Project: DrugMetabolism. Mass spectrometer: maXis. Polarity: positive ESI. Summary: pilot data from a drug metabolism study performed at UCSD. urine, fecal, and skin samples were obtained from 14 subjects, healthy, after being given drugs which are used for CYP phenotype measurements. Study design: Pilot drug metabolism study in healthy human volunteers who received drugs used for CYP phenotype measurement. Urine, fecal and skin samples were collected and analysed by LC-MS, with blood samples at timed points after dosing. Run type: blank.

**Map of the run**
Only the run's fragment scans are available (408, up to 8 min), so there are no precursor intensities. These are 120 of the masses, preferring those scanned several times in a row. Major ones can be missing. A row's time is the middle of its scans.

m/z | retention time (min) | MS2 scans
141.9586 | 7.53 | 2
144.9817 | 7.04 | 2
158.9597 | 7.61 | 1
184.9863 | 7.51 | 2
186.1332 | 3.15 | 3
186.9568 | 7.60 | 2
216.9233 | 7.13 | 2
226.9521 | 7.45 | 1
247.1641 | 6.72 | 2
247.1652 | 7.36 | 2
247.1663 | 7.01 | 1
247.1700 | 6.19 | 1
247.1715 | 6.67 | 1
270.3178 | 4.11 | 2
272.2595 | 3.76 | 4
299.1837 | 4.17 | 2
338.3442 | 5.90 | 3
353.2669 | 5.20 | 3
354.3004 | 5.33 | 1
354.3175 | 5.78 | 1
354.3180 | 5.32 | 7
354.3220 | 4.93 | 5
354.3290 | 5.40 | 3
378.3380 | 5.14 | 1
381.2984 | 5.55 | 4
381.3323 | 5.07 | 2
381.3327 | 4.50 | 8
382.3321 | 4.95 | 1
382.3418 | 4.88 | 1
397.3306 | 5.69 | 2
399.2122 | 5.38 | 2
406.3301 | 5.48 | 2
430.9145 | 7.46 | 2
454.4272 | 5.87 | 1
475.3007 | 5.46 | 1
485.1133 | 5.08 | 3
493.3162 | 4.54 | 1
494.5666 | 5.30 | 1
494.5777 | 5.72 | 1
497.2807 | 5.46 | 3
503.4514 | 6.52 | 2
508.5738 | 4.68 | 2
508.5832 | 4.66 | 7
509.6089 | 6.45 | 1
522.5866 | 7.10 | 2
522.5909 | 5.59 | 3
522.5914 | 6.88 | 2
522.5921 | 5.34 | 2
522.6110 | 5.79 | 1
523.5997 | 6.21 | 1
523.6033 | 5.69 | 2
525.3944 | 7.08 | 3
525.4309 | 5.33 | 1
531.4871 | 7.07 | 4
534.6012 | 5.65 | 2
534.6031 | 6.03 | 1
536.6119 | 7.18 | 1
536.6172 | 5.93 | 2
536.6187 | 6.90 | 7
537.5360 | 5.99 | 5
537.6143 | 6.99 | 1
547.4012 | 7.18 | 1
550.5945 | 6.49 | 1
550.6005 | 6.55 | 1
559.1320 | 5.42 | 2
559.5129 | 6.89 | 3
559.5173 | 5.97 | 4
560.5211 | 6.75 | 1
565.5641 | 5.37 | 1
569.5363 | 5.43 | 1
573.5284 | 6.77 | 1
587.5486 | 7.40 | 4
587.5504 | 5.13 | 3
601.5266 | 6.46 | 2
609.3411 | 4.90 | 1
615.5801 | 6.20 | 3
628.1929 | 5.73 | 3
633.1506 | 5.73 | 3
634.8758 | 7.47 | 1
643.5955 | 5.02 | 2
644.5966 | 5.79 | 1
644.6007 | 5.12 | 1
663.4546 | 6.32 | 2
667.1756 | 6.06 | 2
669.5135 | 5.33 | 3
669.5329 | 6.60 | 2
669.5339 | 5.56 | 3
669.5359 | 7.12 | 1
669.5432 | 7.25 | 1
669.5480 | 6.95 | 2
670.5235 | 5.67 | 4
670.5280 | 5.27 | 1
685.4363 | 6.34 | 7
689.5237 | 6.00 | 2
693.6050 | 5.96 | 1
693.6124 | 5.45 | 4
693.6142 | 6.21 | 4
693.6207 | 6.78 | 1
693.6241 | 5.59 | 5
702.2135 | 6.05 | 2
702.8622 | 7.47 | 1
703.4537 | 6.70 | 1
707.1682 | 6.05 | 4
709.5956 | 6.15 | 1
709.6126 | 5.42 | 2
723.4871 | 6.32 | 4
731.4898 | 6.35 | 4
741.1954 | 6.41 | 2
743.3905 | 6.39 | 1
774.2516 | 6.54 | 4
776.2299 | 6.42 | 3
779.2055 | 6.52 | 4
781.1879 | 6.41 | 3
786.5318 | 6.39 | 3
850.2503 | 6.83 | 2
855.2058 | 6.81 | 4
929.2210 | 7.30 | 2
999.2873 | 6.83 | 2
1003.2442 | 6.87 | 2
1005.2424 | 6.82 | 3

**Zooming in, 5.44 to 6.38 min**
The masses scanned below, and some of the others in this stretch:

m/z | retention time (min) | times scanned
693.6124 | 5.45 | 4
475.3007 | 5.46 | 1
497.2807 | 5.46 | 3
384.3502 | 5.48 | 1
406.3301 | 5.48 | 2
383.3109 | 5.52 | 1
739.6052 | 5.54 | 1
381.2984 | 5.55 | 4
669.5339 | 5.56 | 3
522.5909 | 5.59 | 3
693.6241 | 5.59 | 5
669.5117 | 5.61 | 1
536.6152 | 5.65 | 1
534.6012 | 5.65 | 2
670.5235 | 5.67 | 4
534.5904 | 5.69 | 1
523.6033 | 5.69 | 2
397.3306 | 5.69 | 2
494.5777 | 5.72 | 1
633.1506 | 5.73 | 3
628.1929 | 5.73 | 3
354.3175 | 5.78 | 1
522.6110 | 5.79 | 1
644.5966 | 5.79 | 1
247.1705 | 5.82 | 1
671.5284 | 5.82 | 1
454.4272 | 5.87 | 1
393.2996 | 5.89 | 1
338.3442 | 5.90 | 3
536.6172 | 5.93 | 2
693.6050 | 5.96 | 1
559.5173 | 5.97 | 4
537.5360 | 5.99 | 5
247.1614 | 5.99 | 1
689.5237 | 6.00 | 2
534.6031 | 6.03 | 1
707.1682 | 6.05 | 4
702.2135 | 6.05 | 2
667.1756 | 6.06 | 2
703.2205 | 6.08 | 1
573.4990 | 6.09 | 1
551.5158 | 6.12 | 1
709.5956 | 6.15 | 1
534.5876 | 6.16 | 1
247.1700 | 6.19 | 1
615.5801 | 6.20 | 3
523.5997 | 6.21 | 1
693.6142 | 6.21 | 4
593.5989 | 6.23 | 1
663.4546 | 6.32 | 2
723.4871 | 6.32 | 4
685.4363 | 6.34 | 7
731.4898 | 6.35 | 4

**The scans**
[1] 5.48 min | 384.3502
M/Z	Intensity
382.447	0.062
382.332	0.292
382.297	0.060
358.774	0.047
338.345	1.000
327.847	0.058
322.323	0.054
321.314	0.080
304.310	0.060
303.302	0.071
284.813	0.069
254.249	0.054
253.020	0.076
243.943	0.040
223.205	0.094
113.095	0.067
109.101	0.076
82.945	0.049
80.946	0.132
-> Composition C23H46NO3+; not identified further. This scan alone may not settle the call.

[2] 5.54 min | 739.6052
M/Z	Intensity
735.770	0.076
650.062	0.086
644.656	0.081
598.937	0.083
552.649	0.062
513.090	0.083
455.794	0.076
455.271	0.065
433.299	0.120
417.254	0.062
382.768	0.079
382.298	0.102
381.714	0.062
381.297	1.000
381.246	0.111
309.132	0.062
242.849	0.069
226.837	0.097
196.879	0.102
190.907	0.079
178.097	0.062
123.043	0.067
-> Composition C42H84NaO8+; not identified further. This scan alone may not settle the call. (p = 0.94).
Assigned peaks:
381.246 = C18H37O8+

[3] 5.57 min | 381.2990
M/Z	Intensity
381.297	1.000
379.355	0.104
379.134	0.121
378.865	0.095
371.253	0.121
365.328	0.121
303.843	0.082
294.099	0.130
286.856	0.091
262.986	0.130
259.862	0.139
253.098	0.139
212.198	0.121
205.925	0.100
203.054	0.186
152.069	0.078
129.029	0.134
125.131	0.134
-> Composition C21H42NaO4+; not identified further. Another ion of the same compound would help confirm this.

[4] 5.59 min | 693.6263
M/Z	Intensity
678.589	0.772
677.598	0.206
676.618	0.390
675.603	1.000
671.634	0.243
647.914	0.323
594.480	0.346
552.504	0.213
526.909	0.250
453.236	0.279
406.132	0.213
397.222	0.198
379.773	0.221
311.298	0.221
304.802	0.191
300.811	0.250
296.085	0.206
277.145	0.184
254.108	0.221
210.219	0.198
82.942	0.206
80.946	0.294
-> Best ion formula, uncertain: C44H82N2NaO2+. Another ion of the same compound would help confirm this.

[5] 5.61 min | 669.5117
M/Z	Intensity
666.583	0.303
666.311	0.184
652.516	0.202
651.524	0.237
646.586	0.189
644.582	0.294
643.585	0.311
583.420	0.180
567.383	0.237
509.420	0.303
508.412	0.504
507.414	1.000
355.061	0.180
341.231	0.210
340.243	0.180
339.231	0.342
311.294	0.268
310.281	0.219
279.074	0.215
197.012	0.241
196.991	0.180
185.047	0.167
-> Best ion formula, uncertain: C35H73O11+. This scan alone may not settle the call.

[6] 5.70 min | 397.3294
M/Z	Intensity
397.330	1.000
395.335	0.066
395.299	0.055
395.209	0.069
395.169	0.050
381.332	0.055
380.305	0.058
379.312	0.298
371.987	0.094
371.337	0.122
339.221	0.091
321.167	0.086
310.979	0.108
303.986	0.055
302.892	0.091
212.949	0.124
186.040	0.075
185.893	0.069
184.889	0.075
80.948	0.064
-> Best ion formula, uncertain: C22H46NaO4+. Another ion of the same compound would help confirm this.

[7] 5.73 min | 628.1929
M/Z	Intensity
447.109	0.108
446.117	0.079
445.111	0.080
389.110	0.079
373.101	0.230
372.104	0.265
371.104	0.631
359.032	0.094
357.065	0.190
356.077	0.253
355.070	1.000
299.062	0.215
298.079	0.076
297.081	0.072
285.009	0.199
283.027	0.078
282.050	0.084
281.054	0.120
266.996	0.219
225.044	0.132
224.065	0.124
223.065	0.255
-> No confident formula. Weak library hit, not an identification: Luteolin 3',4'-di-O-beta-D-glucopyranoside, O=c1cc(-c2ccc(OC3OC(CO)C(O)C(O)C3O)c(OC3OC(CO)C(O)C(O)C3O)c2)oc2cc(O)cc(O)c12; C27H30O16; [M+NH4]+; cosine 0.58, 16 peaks.

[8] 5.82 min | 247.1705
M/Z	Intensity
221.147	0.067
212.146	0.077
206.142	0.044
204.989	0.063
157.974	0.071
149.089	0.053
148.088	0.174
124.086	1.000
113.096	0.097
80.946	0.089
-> Best ion formula, uncertain: C16H23O2+. This scan alone may not settle the call. Some main peaks are unassigned, so the spectrum may be mixed.

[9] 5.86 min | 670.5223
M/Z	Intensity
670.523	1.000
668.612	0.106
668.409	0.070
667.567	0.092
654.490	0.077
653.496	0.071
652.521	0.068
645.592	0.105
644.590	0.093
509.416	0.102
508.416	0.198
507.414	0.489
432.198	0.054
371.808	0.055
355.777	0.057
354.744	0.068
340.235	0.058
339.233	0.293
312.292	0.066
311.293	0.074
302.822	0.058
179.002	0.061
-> Losses from the precursor: NH3 to 653.496. Formula candidates: C38H72NO8+, score 0.61. Under C38H72NO8+: fragment formulas: 654.490 C37H68NO8+, 653.496 C38H69O8+, 507.414 C35H55O2+, 311.293 C20H39O2+. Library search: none.

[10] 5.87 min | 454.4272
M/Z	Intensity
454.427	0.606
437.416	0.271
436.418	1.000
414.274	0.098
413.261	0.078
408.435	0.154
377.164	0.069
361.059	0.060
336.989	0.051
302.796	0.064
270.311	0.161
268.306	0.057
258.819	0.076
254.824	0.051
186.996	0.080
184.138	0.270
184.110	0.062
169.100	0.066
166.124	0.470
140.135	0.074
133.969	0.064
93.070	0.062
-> Composition C28H56NO3+; not identified further. This scan alone may not settle the call.

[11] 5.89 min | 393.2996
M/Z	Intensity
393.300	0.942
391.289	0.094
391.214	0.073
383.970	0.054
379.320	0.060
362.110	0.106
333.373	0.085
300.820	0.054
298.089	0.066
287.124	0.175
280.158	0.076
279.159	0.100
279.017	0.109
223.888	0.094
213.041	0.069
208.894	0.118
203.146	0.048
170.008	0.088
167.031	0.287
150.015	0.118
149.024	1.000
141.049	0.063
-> Best ion formula, uncertain: C22H42NaO4+. This scan alone may not settle the call.

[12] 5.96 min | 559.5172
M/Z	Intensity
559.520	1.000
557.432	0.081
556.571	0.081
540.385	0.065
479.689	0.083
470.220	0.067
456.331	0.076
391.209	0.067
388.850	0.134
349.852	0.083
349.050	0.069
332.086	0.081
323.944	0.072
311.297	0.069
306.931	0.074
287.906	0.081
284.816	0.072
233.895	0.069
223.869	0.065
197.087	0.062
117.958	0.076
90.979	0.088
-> Best ion formula, uncertain: C34H68N2NaO2+. Another ion of the same compound would help confirm this.

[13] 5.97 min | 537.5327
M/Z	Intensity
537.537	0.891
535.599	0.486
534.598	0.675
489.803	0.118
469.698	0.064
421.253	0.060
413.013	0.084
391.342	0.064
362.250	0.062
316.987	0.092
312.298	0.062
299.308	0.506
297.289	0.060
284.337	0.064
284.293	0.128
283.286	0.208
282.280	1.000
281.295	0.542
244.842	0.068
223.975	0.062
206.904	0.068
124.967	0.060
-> Composition C34H69N2O2+; not identified further. This scan alone may not settle the call.

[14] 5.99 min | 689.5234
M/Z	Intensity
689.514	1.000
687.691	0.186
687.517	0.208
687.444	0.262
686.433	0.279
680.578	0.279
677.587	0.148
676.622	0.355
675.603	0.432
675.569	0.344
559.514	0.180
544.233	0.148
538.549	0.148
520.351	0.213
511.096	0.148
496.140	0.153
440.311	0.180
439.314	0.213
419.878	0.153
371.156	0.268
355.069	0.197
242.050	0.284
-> Best ion formula, uncertain: C36H74NaO10+. Another ion of the same compound would help confirm this. Some main peaks are unassigned, so the spectrum may be mixed.

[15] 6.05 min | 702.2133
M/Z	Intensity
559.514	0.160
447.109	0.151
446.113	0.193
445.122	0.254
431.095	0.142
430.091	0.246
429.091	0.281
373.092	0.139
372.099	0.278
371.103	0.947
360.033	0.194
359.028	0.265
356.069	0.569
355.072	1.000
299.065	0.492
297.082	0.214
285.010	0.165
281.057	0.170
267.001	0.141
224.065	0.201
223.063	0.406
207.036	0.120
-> Reads as siloxane background ion. (p = 0.95)

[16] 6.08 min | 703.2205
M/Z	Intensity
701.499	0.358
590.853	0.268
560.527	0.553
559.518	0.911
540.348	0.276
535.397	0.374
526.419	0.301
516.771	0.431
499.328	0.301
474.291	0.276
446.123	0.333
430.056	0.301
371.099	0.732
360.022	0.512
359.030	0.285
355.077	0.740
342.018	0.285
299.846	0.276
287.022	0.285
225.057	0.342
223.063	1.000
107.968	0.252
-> Reads as siloxane background ion. This scan alone may not settle the call. (p = 0.86)

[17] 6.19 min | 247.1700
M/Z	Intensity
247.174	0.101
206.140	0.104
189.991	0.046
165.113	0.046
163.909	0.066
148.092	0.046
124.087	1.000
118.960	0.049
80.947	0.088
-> Best ion formula, uncertain: C16H23O2+. This scan alone may not settle the call. (p = 0.80)

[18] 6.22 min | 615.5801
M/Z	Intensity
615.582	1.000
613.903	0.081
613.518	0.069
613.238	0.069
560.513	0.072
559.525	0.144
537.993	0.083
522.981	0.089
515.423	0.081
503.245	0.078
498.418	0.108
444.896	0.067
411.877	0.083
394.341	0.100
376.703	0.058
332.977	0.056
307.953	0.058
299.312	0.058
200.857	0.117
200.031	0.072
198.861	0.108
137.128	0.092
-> Best ion formula, uncertain: C38H76N2NaO2+. Another ion of the same compound would help confirm this.

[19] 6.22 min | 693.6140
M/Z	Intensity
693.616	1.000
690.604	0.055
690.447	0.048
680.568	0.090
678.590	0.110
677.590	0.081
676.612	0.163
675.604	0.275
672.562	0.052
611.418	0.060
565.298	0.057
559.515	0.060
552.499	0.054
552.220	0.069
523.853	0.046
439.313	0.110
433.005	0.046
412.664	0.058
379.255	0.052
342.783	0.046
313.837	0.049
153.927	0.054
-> Losses from the precursor: H2O to 675.604. Formula candidates: C42H81N2O5+, score 0.18. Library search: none.

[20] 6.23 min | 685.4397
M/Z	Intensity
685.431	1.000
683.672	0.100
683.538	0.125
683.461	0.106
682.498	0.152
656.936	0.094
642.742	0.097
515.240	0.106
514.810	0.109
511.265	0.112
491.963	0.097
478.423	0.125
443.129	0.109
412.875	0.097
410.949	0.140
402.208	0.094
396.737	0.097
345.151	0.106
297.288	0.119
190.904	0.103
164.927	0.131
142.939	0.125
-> Best ion formula, uncertain: C42H63NaO4P+. Another ion of the same compound would help confirm this.

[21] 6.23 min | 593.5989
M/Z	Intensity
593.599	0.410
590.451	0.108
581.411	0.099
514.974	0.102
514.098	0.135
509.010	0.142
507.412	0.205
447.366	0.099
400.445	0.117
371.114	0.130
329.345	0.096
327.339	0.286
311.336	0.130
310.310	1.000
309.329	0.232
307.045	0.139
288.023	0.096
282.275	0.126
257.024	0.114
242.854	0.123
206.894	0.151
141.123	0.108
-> Best ion formula, uncertain: C38H77N2O2+.

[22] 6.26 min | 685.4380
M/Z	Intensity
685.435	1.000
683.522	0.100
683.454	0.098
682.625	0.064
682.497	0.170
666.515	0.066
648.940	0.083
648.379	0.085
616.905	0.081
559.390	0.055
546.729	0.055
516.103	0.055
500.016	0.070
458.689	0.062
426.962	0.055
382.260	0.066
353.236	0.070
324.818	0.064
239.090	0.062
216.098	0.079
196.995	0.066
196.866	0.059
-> Composition C42H63NaO4P+; not identified further. Another ion of the same compound would help confirm this.

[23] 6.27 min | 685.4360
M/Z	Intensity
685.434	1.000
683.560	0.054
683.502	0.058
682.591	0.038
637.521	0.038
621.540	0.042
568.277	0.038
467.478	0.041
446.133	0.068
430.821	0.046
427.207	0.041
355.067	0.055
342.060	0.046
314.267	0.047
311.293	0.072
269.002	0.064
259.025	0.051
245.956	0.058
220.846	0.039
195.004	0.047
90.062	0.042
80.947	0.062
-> Composition C42H63NaO4P+; not identified further. Another ion of the same compound would help confirm this.

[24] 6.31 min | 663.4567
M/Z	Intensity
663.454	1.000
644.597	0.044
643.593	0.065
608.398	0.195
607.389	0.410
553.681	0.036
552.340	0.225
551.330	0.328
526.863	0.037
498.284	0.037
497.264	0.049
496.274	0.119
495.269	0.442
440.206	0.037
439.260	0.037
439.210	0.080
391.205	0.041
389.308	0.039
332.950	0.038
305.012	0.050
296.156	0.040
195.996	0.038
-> Composition C42H64O4P+; not identified further. This scan alone may not settle the call. (p = 0.96).
Assigned peaks:
663.454 = C42H64O4P+ (precursor)
607.389 = C38H56O4P+ loss of C4H8
551.330 = C34H48O4P+
391.205 = C22H32O4P+

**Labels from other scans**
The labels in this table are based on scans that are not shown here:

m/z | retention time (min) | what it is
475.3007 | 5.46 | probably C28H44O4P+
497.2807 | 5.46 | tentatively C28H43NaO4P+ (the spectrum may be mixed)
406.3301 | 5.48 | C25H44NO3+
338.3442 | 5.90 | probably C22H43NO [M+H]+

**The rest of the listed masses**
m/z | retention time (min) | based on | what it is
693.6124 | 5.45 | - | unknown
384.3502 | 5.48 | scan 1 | probably C23H46NO3+
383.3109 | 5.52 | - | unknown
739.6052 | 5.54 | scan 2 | probably C42H84NaO8+
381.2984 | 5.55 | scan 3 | probably C21H42NaO4+
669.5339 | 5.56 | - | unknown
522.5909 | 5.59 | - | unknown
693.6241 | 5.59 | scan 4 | tentatively C44H82N2NaO2+
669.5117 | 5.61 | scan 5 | tentatively C35H73O11+
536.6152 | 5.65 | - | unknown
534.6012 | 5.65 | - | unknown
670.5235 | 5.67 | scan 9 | unknown
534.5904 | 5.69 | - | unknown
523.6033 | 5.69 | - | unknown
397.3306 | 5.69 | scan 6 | tentatively C22H46NaO4+
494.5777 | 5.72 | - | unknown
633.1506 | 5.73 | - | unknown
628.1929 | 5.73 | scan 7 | unknown
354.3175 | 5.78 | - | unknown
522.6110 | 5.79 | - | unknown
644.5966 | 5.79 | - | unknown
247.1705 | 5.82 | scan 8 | tentatively C16H23O2+ (the spectrum may be mixed)
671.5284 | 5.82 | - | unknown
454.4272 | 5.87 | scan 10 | probably C28H56NO3+
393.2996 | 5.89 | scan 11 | tentatively C22H42NaO4+
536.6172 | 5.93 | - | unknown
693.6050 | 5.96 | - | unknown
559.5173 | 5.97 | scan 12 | tentatively C34H68N2NaO2+
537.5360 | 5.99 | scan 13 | probably C34H69N2O2+
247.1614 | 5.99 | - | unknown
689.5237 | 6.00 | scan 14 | tentatively C36H74NaO10+ (the spectrum may be mixed)
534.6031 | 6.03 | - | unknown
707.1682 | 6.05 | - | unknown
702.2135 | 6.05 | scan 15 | probably a siloxane background ion
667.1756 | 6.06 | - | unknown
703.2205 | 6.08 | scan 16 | probably a siloxane background ion
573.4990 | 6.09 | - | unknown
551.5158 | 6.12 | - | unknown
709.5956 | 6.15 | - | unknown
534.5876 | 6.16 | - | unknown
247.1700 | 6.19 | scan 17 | tentatively C16H23O2+
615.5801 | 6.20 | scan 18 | tentatively C38H76N2NaO2+
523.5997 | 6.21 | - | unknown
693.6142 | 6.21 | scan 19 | unknown
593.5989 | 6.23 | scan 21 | tentatively C38H77N2O2+
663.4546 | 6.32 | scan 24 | probably C42H64O4P+
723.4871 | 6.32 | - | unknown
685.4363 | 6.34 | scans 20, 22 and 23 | tentatively C42H63NaO4P+
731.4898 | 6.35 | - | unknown